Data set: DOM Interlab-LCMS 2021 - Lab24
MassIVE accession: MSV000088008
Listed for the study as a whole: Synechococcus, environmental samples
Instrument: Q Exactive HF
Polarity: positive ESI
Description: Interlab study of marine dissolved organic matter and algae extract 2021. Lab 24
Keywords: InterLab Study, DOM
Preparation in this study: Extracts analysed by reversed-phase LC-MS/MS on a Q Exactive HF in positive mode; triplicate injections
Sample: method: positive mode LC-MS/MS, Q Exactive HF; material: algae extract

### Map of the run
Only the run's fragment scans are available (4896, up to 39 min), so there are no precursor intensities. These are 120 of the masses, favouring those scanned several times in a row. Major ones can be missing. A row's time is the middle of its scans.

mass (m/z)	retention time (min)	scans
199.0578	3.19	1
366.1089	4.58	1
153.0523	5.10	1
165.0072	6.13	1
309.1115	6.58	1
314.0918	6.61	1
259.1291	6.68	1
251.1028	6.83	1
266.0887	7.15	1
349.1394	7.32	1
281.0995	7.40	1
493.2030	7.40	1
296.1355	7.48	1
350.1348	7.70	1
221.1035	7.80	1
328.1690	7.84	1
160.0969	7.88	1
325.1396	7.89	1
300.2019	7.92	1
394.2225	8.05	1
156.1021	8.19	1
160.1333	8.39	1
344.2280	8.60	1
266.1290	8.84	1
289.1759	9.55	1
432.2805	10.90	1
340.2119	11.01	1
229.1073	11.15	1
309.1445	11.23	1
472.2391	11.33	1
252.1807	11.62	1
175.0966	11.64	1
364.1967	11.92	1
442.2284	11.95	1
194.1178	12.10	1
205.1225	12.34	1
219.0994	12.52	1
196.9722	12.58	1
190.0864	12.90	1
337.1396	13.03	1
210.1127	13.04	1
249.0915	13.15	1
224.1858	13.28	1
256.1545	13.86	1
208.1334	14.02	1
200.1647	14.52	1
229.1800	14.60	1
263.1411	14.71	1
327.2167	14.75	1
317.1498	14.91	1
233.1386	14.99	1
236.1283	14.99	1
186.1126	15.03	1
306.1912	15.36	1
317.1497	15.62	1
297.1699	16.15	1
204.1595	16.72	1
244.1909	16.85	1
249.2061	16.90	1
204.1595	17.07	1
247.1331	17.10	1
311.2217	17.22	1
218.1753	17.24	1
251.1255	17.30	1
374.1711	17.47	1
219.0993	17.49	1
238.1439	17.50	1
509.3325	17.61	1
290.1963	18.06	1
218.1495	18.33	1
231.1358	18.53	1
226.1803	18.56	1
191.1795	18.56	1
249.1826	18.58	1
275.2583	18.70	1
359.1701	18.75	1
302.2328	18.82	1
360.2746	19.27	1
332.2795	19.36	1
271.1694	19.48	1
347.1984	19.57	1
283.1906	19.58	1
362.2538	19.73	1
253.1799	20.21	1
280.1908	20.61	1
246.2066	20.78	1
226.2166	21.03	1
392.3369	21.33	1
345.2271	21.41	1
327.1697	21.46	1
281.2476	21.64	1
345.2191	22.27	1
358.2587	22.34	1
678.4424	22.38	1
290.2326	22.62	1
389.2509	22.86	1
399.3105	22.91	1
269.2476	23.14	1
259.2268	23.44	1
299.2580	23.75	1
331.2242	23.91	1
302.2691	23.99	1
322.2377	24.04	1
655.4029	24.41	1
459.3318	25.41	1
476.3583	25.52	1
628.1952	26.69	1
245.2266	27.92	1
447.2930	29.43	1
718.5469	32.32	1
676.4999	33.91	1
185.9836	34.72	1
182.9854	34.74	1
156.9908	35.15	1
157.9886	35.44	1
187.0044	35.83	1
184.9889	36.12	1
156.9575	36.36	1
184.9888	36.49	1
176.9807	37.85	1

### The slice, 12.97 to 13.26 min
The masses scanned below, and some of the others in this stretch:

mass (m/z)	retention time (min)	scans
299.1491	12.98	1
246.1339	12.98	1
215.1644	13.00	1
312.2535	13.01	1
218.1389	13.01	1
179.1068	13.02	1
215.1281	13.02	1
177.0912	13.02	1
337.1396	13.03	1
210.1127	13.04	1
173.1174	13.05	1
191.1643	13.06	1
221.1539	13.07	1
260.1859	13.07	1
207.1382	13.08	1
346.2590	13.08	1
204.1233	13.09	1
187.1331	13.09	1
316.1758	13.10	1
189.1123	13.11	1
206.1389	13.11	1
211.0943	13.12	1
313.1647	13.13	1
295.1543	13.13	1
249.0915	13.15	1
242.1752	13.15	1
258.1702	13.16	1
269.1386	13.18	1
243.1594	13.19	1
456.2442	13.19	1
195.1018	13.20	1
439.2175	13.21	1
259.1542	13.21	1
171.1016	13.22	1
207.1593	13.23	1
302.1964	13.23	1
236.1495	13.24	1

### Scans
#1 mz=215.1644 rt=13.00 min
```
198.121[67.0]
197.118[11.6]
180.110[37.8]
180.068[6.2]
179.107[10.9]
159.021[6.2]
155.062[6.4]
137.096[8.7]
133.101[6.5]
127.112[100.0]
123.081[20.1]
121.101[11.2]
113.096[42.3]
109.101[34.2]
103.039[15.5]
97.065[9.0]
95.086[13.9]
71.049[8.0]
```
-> Ion C12H23O3+, likely [M+H]+ of C12H22O3; structure open.
Annotated peaks:
  71.049 = C4H7O+ (C8H16O2 lost)
  95.086 = C7H11+ (C5H12O3 lost)
  97.065 = C6H9O+ (C6H14O2 lost)
  103.039 = C4H7O3+ (C8H16 lost)
  109.101 = C8H13+ (C4H10O3 lost)
  113.096 = C7H13O+ (C5H10O2 lost)
  127.112 = C8H15O+ (C4H8O2 lost)
  133.101 = C10H13+
  137.096 = C9H13O+

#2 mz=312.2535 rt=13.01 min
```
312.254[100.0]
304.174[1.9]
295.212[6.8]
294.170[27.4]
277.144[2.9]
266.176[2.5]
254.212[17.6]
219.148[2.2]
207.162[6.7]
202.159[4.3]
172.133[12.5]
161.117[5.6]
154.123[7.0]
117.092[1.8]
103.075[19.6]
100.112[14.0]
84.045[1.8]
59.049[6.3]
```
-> Tentative composition C18H34NO3+.
Annotated peaks:
  59.049 = C3H7O+
  84.045 = C4H6NO+
  100.112 = C6H14N+
  103.075 = C5H11O2+
  117.092 = C6H13O2+ (C12H21NO lost)
  154.123 = C9H16NO+ (C9H18O2 lost)
  161.117 = C8H17O3+ (C10H17N lost)
  172.133 = C9H18NO2+ (C9H16O lost)
  207.162 = C13H21NO+•
  254.212 = C15H28NO2+ (C3H6O lost)
  312.254 = C18H34NO3+ precursor

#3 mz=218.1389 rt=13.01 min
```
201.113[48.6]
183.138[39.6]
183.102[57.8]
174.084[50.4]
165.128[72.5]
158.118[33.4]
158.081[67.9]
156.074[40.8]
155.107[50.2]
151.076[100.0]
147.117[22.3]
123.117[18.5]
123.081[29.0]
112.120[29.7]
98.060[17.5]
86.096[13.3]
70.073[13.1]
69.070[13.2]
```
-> Composition C10H20NO4+; not identified further.
Annotated peaks:
  69.070 = C5H9+ (C5H11NO4 lost)
  123.081 = C8H11O+
  123.117 = C9H15+ (CH5NO4 lost)
  151.076 = C9H11O2+
  155.107 = C9H15O2+ (CH5NO2 lost)
  158.081 = C7H12NO3+ (C3H8O lost)
  158.118 = C8H16NO2+ (C2H4O2 lost)
  183.102 = C10H15O3+ (H2O + NH3 lost)
  201.113 = C10H17O4+ (NH3 lost)

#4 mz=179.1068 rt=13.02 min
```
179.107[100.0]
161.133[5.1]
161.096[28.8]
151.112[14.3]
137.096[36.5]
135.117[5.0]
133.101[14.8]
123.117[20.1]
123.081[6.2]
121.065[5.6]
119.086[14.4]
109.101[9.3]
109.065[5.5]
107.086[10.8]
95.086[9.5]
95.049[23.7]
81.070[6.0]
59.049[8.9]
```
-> Composition C11H15O2+; not identified further.
Annotated peaks:
  59.049 = C3H7O+ (C8H8O lost)
  81.070 = C6H9+ (C5H6O2 lost)
  95.049 = C6H7O+ (C5H8O lost)
  95.086 = C7H11+ (C4H4O2 lost)
  107.086 = C8H11+ (C3H4O2 lost)
  109.065 = C7H9O+ (C4H6O lost)
  109.101 = C8H13+ (C3H2O2 lost)
  119.086 = C9H11+ (C2H4O2 lost)
  121.065 = C8H9O+ (C3H6O lost)
  123.081 = C8H11O+ (C3H4O lost)
  123.117 = C9H15+ (C2O2 lost)
  133.101 = C10H13+ (CH2O2 lost)
  135.117 = C10H15+ (CO2 lost)
  137.096 = C9H13O+ (C2H2O lost)
  151.112 = C10H15O+ (CO lost)
  161.096 = C11H13O+ (H2O lost)
  179.107 = C11H15O2+ precursor

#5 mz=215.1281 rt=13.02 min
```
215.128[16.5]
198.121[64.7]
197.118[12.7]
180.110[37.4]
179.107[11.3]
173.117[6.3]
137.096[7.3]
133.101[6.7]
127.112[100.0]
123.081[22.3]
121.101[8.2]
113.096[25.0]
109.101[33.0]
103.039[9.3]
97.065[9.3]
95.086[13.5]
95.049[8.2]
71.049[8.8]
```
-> Ion C11H19O4+, likely [M+H]+ of C11H18O4; structure open.
Annotated peaks:
  71.049 = C4H7O+ (C7H12O3 lost)
  95.049 = C6H7O+ (C5H12O3 lost)
  95.086 = C7H11+ (C4H8O4 lost)
  97.065 = C6H9O+ (C5H10O3 lost)
  103.039 = C4H7O3+ (C7H12O lost)
  109.101 = C8H13+ (C3H6O4 lost)
  113.096 = C7H13O+ (C4H6O3 lost)
  123.081 = C8H11O+ (C3H8O3 lost)
  127.112 = C8H15O+ (C3H4O3 lost)
  133.101 = C10H13+
  137.096 = C9H13O+ (C2H6O3 lost)
  173.117 = C9H17O3+ (C2H2O lost)
  179.107 = C11H15O2+ (2 H2O lost)
  197.118 = C11H17O3+ (H2O lost)
  215.128 = C11H19O4+ precursor

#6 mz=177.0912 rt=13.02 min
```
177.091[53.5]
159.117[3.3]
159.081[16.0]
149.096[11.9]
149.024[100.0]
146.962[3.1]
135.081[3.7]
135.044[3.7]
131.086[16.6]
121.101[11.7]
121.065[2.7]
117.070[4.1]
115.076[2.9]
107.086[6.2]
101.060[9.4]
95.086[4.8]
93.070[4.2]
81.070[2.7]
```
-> Composition C11H13O2+; not identified further.

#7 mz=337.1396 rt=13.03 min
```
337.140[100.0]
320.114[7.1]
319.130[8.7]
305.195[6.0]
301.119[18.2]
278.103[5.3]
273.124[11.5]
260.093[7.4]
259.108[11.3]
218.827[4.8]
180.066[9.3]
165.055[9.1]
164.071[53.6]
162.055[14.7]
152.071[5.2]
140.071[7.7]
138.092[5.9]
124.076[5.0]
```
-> Tentative composition C16H21N2O6+.
Annotated peaks:
  124.076 = C7H10NO+
  138.092 = C8H12NO+ (C8H9NO5 lost)
  140.071 = C7H10NO2+ (C9H11NO4 lost)
  152.071 = C8H10NO2+ (C8H11NO4 lost)
  162.055 = C9H8NO2+ (C7H13NO4 lost)
  164.071 = C9H10NO2+ (C7H11NO4 lost)
  165.055 = C9H9O3+ (C7H12N2O3 lost)
  180.066 = C9H10NO3+ (C7H11NO3 lost)
  259.108 = C14H15N2O3+ (C2H6O3 lost)
  260.093 = C14H14NO4+ (C2H7NO2 lost)
  273.124 = C15H17N2O3+ (CH2O2 + H2O lost)
  278.103 = C14H16NO5+ (C2H5NO lost)
  301.119 = C16H17N2O4+ (2 H2O lost)
  319.130 = C16H19N2O5+ (H2O lost)
  320.114 = C16H18NO6+ (NH3 lost)
  337.140 = C16H21N2O6+ precursor

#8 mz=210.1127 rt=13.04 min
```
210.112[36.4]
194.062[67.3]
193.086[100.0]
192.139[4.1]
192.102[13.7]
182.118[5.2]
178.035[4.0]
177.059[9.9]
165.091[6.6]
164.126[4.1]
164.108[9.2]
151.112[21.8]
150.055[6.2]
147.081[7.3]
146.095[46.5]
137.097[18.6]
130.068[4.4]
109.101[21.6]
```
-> Composition C11H16NO3+; not identified further.
Annotated peaks:
  109.101 = C8H13+ (C3H3NO3 lost)
  137.097 = C9H13O+ (C2H3NO2 lost)
  147.081 = C10H11O+ (CH5NO2 lost)
  150.055 = C8H8NO2+ (C3H8O lost)
  151.112 = C10H15O+ (CHNO2 lost)
  164.108 = C10H14NO+ (CH2O2 lost)
  165.091 = C10H13O2+ (CH3NO lost)
  182.118 = C10H16NO2+ (CO lost)
  192.102 = C11H14NO2+ (H2O lost)
  193.086 = C11H13O3+ (NH3 lost)
  210.112 = C11H16NO3+ precursor

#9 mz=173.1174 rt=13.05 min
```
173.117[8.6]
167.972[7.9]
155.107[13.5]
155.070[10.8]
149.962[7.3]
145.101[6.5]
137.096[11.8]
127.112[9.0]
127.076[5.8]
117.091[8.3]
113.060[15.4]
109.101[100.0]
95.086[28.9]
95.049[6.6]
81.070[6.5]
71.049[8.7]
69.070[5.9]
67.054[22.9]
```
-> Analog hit: FA 9:2 | [M+H]+ | delta +18.0106 | +H2O. Ion formula C9H17O3+. Treat the relationship as a lead only.
Annotated peaks:
  67.054 = C5H7+ (C4H10O3 lost)
  69.070 = C5H9+ (C4H8O3 lost)
  71.049 = C4H7O+ (C5H10O2 lost)
  81.070 = C6H9+ (C3H8O3 lost)
  95.049 = C6H7O+
  95.086 = C7H11+ (C2H6O3 lost)
  109.101 = C8H13+ (CH2O2 + H2O lost)
  113.060 = C6H9O2+ (C3H8O lost)
  117.091 = C6H13O2+ (C3H4O lost)
  127.076 = C7H11O2+ (C2H6O lost)
  127.112 = C8H15O+ (CH2O2 lost)
  137.096 = C9H13O+ (2 H2O lost)
  155.107 = C9H15O2+ (H2O lost)
  173.117 = C9H17O3+ precursor

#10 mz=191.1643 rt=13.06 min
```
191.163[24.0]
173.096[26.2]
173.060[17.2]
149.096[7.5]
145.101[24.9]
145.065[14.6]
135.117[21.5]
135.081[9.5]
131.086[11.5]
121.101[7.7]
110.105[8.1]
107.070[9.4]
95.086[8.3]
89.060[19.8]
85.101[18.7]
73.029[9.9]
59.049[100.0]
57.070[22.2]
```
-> Ion C10H23O3+, likely [M+H]+ of C10H22O3; structure open. Likely class: Organooxygen compounds.
Annotated peaks:
  57.070 = C4H9+ (C6H14O3 lost)
  59.049 = C3H7O+ (C7H16O2 lost)
  73.029 = C3H5O2+
  85.101 = C6H13+ (C4H10O3 lost)
  89.060 = C4H9O2+ (C6H14O lost)
  95.086 = C7H11+
  107.070 = C4H11O3+ (C6H12 lost)
  191.163 = C10H23O3+ precursor

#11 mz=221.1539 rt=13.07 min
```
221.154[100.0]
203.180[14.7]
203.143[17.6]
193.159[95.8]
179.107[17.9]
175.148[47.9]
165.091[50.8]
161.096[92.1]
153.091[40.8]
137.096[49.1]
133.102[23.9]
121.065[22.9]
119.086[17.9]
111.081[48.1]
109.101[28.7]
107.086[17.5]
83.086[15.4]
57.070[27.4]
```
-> Composition C14H21O2+; not identified further.
Annotated peaks:
  57.070 = C4H9+ (C10H12O2 lost)
  83.086 = C6H11+ (C8H10O2 lost)
  107.086 = C8H11+ (C6H10O2 lost)
  109.101 = C8H13+ (C6H8O2 lost)
  111.081 = C7H11O+ (C7H10O lost)
  119.086 = C9H11+ (C5H10O2 lost)
  121.065 = C8H9O+ (C6H12O lost)
  133.102 = C10H13+ (C4H8O2 lost)
  137.096 = C9H13O+ (C5H8O lost)
  153.091 = C9H13O2+ (C5H8 lost)
  161.096 = C11H13O+ (C3H8O lost)
  165.091 = C10H13O2+ (C4H8 lost)
  175.148 = C13H19+ (CH2O2 lost)
  179.107 = C11H15O2+ (C3H6 lost)
  193.159 = C13H21O+ (CO lost)
  203.143 = C14H19O+ (H2O lost)
  221.154 = C14H21O2+ precursor

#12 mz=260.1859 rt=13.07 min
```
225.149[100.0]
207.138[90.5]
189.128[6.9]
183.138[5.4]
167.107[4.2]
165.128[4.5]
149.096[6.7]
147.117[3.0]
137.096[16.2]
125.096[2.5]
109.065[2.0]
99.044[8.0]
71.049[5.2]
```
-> Ion C13H26NO4+, likely [M+NH4]+ of C13H22O4; structure open.
Annotated peaks:
  71.049 = C4H7O+ (C9H19NO3 lost)
  99.044 = C5H7O2+ (C8H19NO2 lost)
  137.096 = C9H13O+
  149.096 = C10H13O+
  165.128 = C11H17O+
  167.107 = C10H15O2+
  183.138 = C11H19O2+ (C2H7NO2 lost)
  189.128 = C13H17O+
  207.138 = C13H19O2+ (2 H2O + NH3 lost)
  225.149 = C13H21O3+ (H2O + NH3 lost)

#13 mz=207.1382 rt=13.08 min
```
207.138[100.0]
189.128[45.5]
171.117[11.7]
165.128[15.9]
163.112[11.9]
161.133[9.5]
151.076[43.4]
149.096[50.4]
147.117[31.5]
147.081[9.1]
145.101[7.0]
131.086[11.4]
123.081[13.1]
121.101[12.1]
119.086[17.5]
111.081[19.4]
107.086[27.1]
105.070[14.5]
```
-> Composition C13H19O2+; not identified further.
Annotated peaks:
  105.070 = C8H9+ (C5H10O2 lost)
  107.086 = C8H11+ (C5H8O2 lost)
  111.081 = C7H11O+ (C6H8O lost)
  119.086 = C9H11+ (C4H8O2 lost)
  123.081 = C8H11O+ (C5H8O lost)
  131.086 = C10H11+ (C3H8O2 lost)
  145.101 = C11H13+ (C2H6O2 lost)
  147.081 = C10H11O+ (C3H8O lost)
  147.117 = C11H15+ (C2H4O2 lost)
  149.096 = C10H13O+ (C3H6O lost)
  151.076 = C9H11O2+ (C4H8 lost)
  161.133 = C12H17+ (CH2O2 lost)
  163.112 = C11H15O+ (C2H4O lost)
  165.128 = C11H17O+ (C2H2O lost)
  171.117 = C13H15+ (2 H2O lost)
  189.128 = C13H17O+ (H2O lost)
  207.138 = C13H19O2+ precursor

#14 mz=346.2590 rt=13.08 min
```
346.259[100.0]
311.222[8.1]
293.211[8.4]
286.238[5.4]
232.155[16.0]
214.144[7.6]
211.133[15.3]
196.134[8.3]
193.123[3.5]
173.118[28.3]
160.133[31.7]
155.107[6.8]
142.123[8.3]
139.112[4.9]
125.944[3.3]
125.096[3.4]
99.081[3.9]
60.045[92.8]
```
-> C18H36NO5+ fits the precursor's mass; [M+H]+ of C18H35NO5. Structure not assigned.
Annotated peaks:
  60.045 = C2H6NO+
  99.081 = C6H11O+
  139.112 = C9H15O+
  142.123 = C8H16NO+
  155.107 = C9H15O2+ (C9H21NO3 lost)
  160.133 = C8H18NO2+ (C10H18O3 lost)
  173.118 = C9H17O3+ (C9H19NO2 lost)
  214.144 = C11H20NO3+ (C7H16O2 lost)
  232.155 = C11H22NO4+ (C7H14O lost)
  286.238 = C16H32NO3+ (C2H4O2 lost)
  293.211 = C18H29O3+ (2 H2O + NH3 lost)
  311.222 = C18H31O4+ (H2O + NH3 lost)
  346.259 = C18H36NO5+ precursor

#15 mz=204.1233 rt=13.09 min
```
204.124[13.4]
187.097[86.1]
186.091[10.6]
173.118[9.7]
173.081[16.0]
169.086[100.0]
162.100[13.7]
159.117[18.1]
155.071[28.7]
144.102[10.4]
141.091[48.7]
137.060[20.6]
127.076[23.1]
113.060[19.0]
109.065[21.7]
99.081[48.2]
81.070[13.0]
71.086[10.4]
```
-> Composition C9H18NO4+; not identified further.
Annotated peaks:
  71.086 = C5H11+ (C4H7NO4 lost)
  81.070 = C6H9+ (C3H9NO4 lost)
  99.081 = C6H11O+ (C3H7NO3 lost)
  109.065 = C7H9O+
  113.060 = C6H9O2+ (C3H9NO2 lost)
  127.076 = C7H11O2+ (C2H7NO2 lost)
  137.060 = C8H9O2+
  141.091 = C8H13O2+ (CH5NO2 lost)
  155.071 = C8H11O3+
  169.086 = C9H13O3+ (H2O + NH3 lost)
  173.081 = C8H13O4+ (CH5N lost)
  187.097 = C9H15O4+ (NH3 lost)
  204.124 = C9H18NO4+ precursor

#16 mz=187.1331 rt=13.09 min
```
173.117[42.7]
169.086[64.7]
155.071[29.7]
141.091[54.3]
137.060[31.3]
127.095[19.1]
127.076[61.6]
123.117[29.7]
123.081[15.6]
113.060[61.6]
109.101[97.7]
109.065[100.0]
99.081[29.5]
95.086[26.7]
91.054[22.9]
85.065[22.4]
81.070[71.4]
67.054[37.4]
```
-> Composition C10H19O3+; not identified further.
Annotated peaks:
  67.054 = C5H7+ (C5H12O3 lost)
  81.070 = C6H9+ (C4H10O3 lost)
  85.065 = C5H9O+ (C5H10O2 lost)
  91.054 = C7H7+
  95.086 = C7H11+ (C3H8O3 lost)
  99.081 = C6H11O+ (C4H8O2 lost)
  109.065 = C7H9O+
  109.101 = C8H13+ (C2H6O3 lost)
  113.060 = C6H9O2+ (C4H10O lost)
  123.081 = C8H11O+
  123.117 = C9H15+ (CH2O2 + H2O lost)
  127.076 = C7H11O2+ (C3H8O lost)
  141.091 = C8H13O2+ (C2H6O lost)
  173.117 = C9H17O3+ (CH2 lost)

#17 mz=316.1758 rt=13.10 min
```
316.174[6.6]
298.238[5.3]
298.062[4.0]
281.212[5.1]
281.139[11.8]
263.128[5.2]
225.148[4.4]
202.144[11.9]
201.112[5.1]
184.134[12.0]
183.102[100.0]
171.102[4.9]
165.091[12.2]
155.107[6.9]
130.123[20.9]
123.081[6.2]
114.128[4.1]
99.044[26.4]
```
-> Composition C15H26NO6+; not identified further.
Annotated peaks:
  99.044 = C5H7O2+
  123.081 = C8H11O+ (C7H15NO5 lost)
  155.107 = C9H15O2+ (C6H11NO4 lost)
  165.091 = C10H13O2+ (C5H13NO4 lost)
  171.102 = C9H15O3+ (C6H11NO3 lost)
  183.102 = C10H15O3+ (C5H11NO3 lost)
  184.134 = C10H18NO2+ (C5H8O4 lost)
  201.112 = C10H17O4+ (C5H9NO2 lost)
  202.144 = C10H20NO3+ (C5H6O3 lost)
  225.148 = C13H21O3+ (C2H5NO3 lost)
  263.128 = C15H19O4+ (2 H2O + NH3 lost)
  281.139 = C15H21O5+ (H2O + NH3 lost)
  316.174 = C15H26NO6+ precursor

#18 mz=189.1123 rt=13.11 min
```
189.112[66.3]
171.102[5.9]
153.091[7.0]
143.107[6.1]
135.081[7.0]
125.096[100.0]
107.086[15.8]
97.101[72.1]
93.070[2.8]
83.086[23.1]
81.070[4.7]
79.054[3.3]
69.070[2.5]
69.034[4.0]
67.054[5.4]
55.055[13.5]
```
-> Composition C9H17O4+; not identified further. Likely class: Fatty Acyls.
Annotated peaks:
  55.055 = C4H7+ (C5H10O4 lost)
  67.054 = C5H7+ (C4H10O4 lost)
  81.070 = C6H9+ (C3H8O4 lost)
  83.086 = C6H11+ (C3H6O4 lost)
  97.101 = C7H13+ (C2H4O4 lost)
  107.086 = C8H11+
  125.096 = C8H13O+ (CH2O2 + H2O lost)
  135.081 = C9H11O+ (3 H2O lost)
  143.107 = C8H15O2+ (CH2O2 lost)
  153.091 = C9H13O2+ (2 H2O lost)
  171.102 = C9H15O3+ (H2O lost)
  189.112 = C9H17O4+ precursor

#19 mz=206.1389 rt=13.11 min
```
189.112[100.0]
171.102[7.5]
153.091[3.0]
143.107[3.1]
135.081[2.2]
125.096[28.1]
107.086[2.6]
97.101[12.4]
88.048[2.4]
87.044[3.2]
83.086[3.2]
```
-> Likely Azelaic acid, O=C(O)CCCCCCCC(=O)O (C9H16O4, [M+NH4]+). Likely class: Fatty Acyls.
Annotated peaks:
  97.101 = C7H13+ (C2H7NO4 lost)
  125.096 = C8H13O+
  171.102 = C9H15O3+ (H2O + NH3 lost)
  189.112 = C9H17O4+ (NH3 lost)
Structure candidates for C9H16O4 [M+NH4]+, most likely first:
  0.90 Azelaic acid, O=C(O)CCCCCCCC(=O)O
  0.10 other

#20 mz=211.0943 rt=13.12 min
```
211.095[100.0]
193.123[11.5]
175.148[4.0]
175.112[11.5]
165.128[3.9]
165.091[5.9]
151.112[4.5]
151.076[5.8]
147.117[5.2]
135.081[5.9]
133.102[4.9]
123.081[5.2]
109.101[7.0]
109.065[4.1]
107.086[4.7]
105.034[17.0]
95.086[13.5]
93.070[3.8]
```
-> Elutes with scan 19, and the two masses fit one molecule, C9H16O4, as [M+NH4]+ there and [M+Na]+ here. So this ion is probably C9H16NaO4+.
Annotated peaks:
  93.070 = C7H9+
  95.086 = C7H11+ (C2H5NaO4 lost)
  105.034 = C7H5O+
  107.086 = C8H11+
  109.065 = C7H9O+
  109.101 = C8H13+ (CH3NaO4 lost)
  123.081 = C8H11O+
  135.081 = C9H11O+
  151.076 = C9H11O2+
  211.095 = C9H16NaO4+ precursor

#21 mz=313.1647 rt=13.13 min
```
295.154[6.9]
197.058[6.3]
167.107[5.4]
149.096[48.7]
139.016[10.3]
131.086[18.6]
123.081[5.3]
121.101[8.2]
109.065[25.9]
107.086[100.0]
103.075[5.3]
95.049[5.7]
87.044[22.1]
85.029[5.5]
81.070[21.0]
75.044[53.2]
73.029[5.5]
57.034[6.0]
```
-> Composition C16H25O6+; not identified further.
Annotated peaks:
  57.034 = C3H5O+
  73.029 = C3H5O2+
  75.044 = C3H7O2+
  81.070 = C6H9+
  85.029 = C4H5O2+
  87.044 = C4H7O2+
  95.049 = C6H7O+
  103.075 = C5H11O2+
  107.086 = C8H11+
  109.065 = C7H9O+
  123.081 = C8H11O+ (C8H14O5 lost)
  131.086 = C10H11+ (C6H14O6 lost)
  149.096 = C10H13O+ (C6H12O5 lost)
  167.107 = C10H15O2+ (C6H10O4 lost)
  295.154 = C16H23O5+ (H2O lost)

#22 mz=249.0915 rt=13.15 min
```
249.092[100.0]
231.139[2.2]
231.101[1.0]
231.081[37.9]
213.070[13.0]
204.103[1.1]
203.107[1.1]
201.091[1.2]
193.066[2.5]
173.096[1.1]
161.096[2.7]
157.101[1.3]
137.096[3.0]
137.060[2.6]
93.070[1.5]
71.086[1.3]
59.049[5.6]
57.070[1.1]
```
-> Tentative composition C17H13O2+.
Annotated peaks:
  193.066 = C14H9O+ (C3H4O lost)
  213.070 = C17H9+ (2 H2O lost)
  231.081 = C17H11O+ (H2O lost)
  249.092 = C17H13O2+ precursor

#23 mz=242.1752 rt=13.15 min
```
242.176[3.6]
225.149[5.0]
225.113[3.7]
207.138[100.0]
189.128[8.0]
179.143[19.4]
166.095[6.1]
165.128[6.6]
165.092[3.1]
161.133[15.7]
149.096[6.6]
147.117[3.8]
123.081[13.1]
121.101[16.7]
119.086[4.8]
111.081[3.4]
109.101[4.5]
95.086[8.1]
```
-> Composition C13H24NO3+; not identified further.
Annotated peaks:
  95.086 = C7H11+ (C6H13NO3 lost)
  109.101 = C8H13+ (C5H11NO3 lost)
  119.086 = C9H11+
  123.081 = C8H11O+ (C5H13NO2 lost)
  149.096 = C10H13O+
  161.133 = C12H17+
  165.128 = C11H17O+ (C2H7NO2 lost)
  179.143 = C12H19O+ (CH5NO2 lost)
  189.128 = C13H17O+ (2 H2O + NH3 lost)
  207.138 = C13H19O2+ (H2O + NH3 lost)
  225.149 = C13H21O3+ (NH3 lost)
  242.176 = C13H24NO3+ precursor

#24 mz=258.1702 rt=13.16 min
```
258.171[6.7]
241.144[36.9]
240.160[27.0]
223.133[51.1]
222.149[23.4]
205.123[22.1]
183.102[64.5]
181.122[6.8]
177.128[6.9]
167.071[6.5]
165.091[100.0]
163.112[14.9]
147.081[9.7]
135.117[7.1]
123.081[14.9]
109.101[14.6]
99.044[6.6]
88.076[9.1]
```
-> Composition C13H24NO4+; not identified further.
Annotated peaks:
  99.044 = C5H7O2+ (C8H17NO2 lost)
  109.101 = C8H13+ (C5H11NO4 lost)
  123.081 = C8H11O+ (C5H13NO3 lost)
  135.117 = C10H15+ (C3H9NO4 lost)
  147.081 = C10H11O+
  163.112 = C11H15O+
  165.091 = C10H13O2+
  177.128 = C12H17O+
  181.122 = C11H17O2+ (C2H7NO2 lost)
  183.102 = C10H15O3+ (C3H9NO lost)
  205.123 = C13H17O2+ (2 H2O + NH3 lost)
  222.149 = C13H20NO2+ (2 H2O lost)
  223.133 = C13H19O3+ (H2O + NH3 lost)
  240.160 = C13H22NO3+ (H2O lost)
  241.144 = C13H21O4+ (NH3 lost)
  258.171 = C13H24NO4+ precursor

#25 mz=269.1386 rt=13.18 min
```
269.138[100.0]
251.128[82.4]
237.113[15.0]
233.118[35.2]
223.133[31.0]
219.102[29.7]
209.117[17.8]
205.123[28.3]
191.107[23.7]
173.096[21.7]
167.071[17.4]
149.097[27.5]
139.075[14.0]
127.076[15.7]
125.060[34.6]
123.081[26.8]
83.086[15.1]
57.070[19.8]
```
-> Composition C14H21O5+; not identified further.
Annotated peaks:
  57.070 = C4H9+
  83.086 = C6H11+ (C8H10O5 lost)
  123.081 = C8H11O+ (C6H10O4 lost)
  125.060 = C7H9O2+ (C7H12O3 lost)
  127.076 = C7H11O2+ (C7H10O3 lost)
  139.075 = C8H11O2+ (C6H10O3 lost)
  149.097 = C10H13O+ (C4H8O4 lost)
  167.071 = C9H11O3+ (C5H10O2 lost)
  173.096 = C12H13O+
  191.107 = C12H15O2+ (C2H6O3 lost)
  205.123 = C13H17O2+ (CH2O2 + H2O lost)
  209.117 = C12H17O3+ (C2H4O2 lost)
  219.102 = C13H15O3+
  223.133 = C13H19O3+ (CH2O2 lost)
  233.118 = C14H17O3+ (2 H2O lost)
  237.113 = C13H17O4+ (CH4O lost)
  251.128 = C14H19O4+ (H2O lost)
  269.138 = C14H21O5+ precursor

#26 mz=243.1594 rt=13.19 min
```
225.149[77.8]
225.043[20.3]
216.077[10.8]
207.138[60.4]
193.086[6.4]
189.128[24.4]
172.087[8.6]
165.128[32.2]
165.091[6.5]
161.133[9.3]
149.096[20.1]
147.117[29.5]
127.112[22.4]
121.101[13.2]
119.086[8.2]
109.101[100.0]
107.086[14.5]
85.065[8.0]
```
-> Ion C13H23O4+, likely [M+H]+ of C13H22O4; structure open.
Annotated peaks:
  85.065 = C5H9O+ (C8H14O3 lost)
  107.086 = C8H11+ (C5H12O4 lost)
  109.101 = C8H13+ (C5H10O4 lost)
  119.086 = C9H11+
  127.112 = C8H15O+ (C5H8O3 lost)
  147.117 = C11H15+
  149.096 = C10H13O+
  161.133 = C12H17+
  165.091 = C10H13O2+
  165.128 = C11H17O+ (C2H6O3 lost)
  189.128 = C13H17O+ (3 H2O lost)
  207.138 = C13H19O2+ (2 H2O lost)
  225.149 = C13H21O3+ (H2O lost)

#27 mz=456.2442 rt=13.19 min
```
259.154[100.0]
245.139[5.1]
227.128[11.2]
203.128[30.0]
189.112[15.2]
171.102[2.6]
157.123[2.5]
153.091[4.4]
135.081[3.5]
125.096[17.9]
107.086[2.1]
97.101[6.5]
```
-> Ion C19H38NO11+, likely [M+NH4]+ of C19H34O11; structure open. Likely class: Glycerolipids.
Annotated peaks:
  97.101 = C7H13+
  125.096 = C8H13O+
  153.091 = C9H13O2+
  189.112 = C9H17O4+
  203.128 = C10H19O4+
  227.128 = C12H19O4+
  245.139 = C12H21O5+
  259.154 = C13H23O5+ (C6H15NO6 lost)

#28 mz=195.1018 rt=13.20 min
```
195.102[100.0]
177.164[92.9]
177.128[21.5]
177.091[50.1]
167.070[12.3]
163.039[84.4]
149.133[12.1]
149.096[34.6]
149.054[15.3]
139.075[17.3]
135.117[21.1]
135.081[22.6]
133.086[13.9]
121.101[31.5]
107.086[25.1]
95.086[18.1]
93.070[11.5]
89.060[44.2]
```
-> Composition C11H15O3+; not identified further.
Annotated peaks:
  93.070 = C7H9+ (C4H6O3 lost)
  95.086 = C7H11+ (C4H4O3 lost)
  107.086 = C8H11+ (C3H4O3 lost)
  135.081 = C9H11O+ (C2H4O2 lost)
  139.075 = C8H11O2+ (C3H4O lost)
  149.096 = C10H13O+ (CH2O2 lost)
  167.070 = C9H11O3+ (C2H4 lost)
  177.091 = C11H13O2+ (H2O lost)
  195.102 = C11H15O3+ precursor

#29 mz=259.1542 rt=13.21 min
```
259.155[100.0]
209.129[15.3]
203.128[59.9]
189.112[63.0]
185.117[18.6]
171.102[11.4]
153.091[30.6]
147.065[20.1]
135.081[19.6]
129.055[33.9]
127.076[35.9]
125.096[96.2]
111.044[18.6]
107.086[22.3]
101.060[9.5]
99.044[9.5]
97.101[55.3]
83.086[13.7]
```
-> Ion C13H23O5+, likely [M+H]+ of C13H22O5; structure open.
Annotated peaks:
  83.086 = C6H11+ (C7H12O5 lost)
  97.101 = C7H13+ (C6H10O5 lost)
  99.044 = C5H7O2+ (C8H16O3 lost)
  101.060 = C5H9O2+ (C8H14O3 lost)
  107.086 = C8H11+ (C5H12O5 lost)
  111.044 = C6H7O2+ (C7H16O3 lost)
  125.096 = C8H13O+ (C5H10O4 lost)
  127.076 = C7H11O2+ (C6H12O3 lost)
  129.055 = C6H9O3+ (C7H14O2 lost)
  135.081 = C9H11O+
  147.065 = C6H11O4+ (C7H12O lost)
  153.091 = C9H13O2+ (C4H10O3 lost)
  171.102 = C9H15O3+ (C4H8O2 lost)
  185.117 = C10H17O3+ (C3H6O2 lost)
  189.112 = C9H17O4+ (C4H6O lost)
  203.128 = C10H19O4+ (C3H4O lost)
  259.155 = C13H23O5+ precursor
Structure candidates for C13H22O5 [M+H]+, most likely first:
  0.05 COC(=O)CCCCCCCC(=O)OCC1CO1 (in silico)
  0.04 9-[(3-methyloxiran-2-yl)methoxy]-9-oxononanoic acid, CC1OC1COC(=O)CCCCCCCC(=O)O
  0.03 10-(oxiran-2-ylmethoxy)-10-oxodecanoic acid, O=C(O)CCCCCCCCC(=O)OCC1CO1
  0.88 other

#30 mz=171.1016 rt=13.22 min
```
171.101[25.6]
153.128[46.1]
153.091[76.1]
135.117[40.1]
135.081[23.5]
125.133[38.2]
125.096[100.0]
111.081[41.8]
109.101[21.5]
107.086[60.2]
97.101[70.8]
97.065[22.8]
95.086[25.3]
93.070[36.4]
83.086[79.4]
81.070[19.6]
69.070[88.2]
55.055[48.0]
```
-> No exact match. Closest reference: FA 13:1;O2 ([M+H-H2O]+ 227.1642), shifted by -56.0626 (-C4H8). Ion formula C9H15O3+. The link is tentative.
Annotated peaks:
  55.055 = C4H7+ (C5H8O3 lost)
  69.070 = C5H9+ (C4H6O3 lost)
  81.070 = C6H9+ (C3H6O3 lost)
  83.086 = C6H11+ (C3H4O3 lost)
  93.070 = C7H9+ (C2H6O3 lost)
  95.086 = C7H11+ (C2H4O3 lost)
  97.065 = C6H9O+ (C3H6O2 lost)
  97.101 = C7H13+ (C2H2O3 lost)
  107.086 = C8H11+ (CH2O2 + H2O lost)
  109.101 = C8H13+ (CH2O3 lost)
  111.081 = C7H11O+ (C2H4O2 lost)
  125.096 = C8H13O+ (CH2O2 lost)
  171.101 = C9H15O3+ precursor

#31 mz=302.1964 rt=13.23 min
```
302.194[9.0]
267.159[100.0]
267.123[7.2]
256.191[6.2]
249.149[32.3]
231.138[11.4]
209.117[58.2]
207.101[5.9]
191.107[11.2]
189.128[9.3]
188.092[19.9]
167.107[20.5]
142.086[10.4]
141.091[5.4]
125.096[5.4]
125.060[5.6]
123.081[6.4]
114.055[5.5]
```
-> Ion C15H28NO5+, likely [M+NH4]+ of C15H24O5; structure open.
Annotated peaks:
  123.081 = C8H11O+ (C7H17NO4 lost)
  125.060 = C7H9O2+ (C8H19NO3 lost)
  125.096 = C8H13O+ (C7H15NO4 lost)
  141.091 = C8H13O2+ (C7H15NO3 lost)
  167.107 = C10H15O2+ (C5H13NO3 lost)
  188.092 = C8H14NO4+ (C7H14O lost)
  189.128 = C13H17O+
  191.107 = C12H15O2+
  207.101 = C12H15O3+
  209.117 = C12H17O3+
  231.138 = C15H19O2+
  249.149 = C15H21O3+ (2 H2O + NH3 lost)
  256.191 = C14H26NO3+ (CH2O2 lost)
  267.159 = C15H23O4+ (H2O + NH3 lost)
  302.194 = C15H28NO5+ precursor

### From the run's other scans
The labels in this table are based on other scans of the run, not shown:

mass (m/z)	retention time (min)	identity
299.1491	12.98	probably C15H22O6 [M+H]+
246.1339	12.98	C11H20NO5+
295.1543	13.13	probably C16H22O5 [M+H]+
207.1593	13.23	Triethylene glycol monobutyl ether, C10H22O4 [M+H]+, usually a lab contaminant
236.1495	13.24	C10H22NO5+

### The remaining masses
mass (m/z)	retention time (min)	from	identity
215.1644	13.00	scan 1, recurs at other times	probably C12H22O3 [M+H]+ (perhaps background, or a peak's tail)
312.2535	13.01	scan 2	tentatively C18H34NO3+
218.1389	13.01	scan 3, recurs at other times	C10H20NO4+ (perhaps background, or a peak's tail)
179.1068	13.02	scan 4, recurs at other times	C11H15O2+ (perhaps background, or a peak's tail)
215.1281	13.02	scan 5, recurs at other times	probably C11H18O4 [M+H]+ (perhaps background, or a peak's tail)
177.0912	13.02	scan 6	probably C11H13O2+
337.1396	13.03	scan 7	tentatively C16H21N2O6+
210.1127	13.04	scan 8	C11H16NO3+
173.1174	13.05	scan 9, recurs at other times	C9H17O3+ (perhaps background, or a peak's tail)
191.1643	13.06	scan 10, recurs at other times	probably C10H22O3 [M+H]+ (perhaps background, or a peak's tail)
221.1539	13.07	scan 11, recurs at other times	C14H21O2+ (perhaps background, or a peak's tail)
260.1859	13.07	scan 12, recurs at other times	probably C13H22O4 [M+NH4]+ (perhaps background, or a peak's tail)
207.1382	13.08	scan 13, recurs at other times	C13H19O2+ (perhaps background, or a peak's tail)
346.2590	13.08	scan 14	probably C18H35NO5 [M+H]+
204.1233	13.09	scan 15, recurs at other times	C9H18NO4+ (perhaps background, or a peak's tail)
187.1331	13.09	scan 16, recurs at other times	C10H19O3+ (perhaps background, or a peak's tail)
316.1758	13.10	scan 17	C15H26NO6+
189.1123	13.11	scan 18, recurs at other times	C9H17O4+ (perhaps background, or a peak's tail)
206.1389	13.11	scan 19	likely Azelaic acid, C9H16O4 [M+NH4]+
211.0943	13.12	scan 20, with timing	probably [M+Na]+ of the molecule that gives 206.1389 (likely Azelaic acid)
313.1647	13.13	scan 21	C16H25O6+
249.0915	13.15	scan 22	tentatively C17H13O2+
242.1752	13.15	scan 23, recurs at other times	C13H24NO3+ (perhaps background, or a peak's tail)
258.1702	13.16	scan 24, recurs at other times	C13H24NO4+ (perhaps background, or a peak's tail)
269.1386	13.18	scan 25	C14H21O5+
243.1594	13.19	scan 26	probably C13H22O4 [M+H]+
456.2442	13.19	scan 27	probably C19H34O11 [M+NH4]+
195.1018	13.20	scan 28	C11H15O3+
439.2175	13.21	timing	probably [M+H]+ of the molecule that gives 456.2442 (C19H34O11)
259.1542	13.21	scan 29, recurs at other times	probably C13H22O5 [M+H]+ (perhaps background, or a peak's tail)
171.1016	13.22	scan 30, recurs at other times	C9H15O3+ (perhaps background, or a peak's tail)
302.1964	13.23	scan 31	probably C15H24O5 [M+NH4]+

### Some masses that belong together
- At 13.11 min, 2 masses probably come from one molecule, likely Azelaic acid (C9H16O4): 206.1389 [M+NH4]+ and 211.0943 [M+Na]+.
- At 13.19 min, 2 masses probably come from one molecule, C19H34O11: 456.2442 [M+NH4]+ and 439.2175 [M+H]+.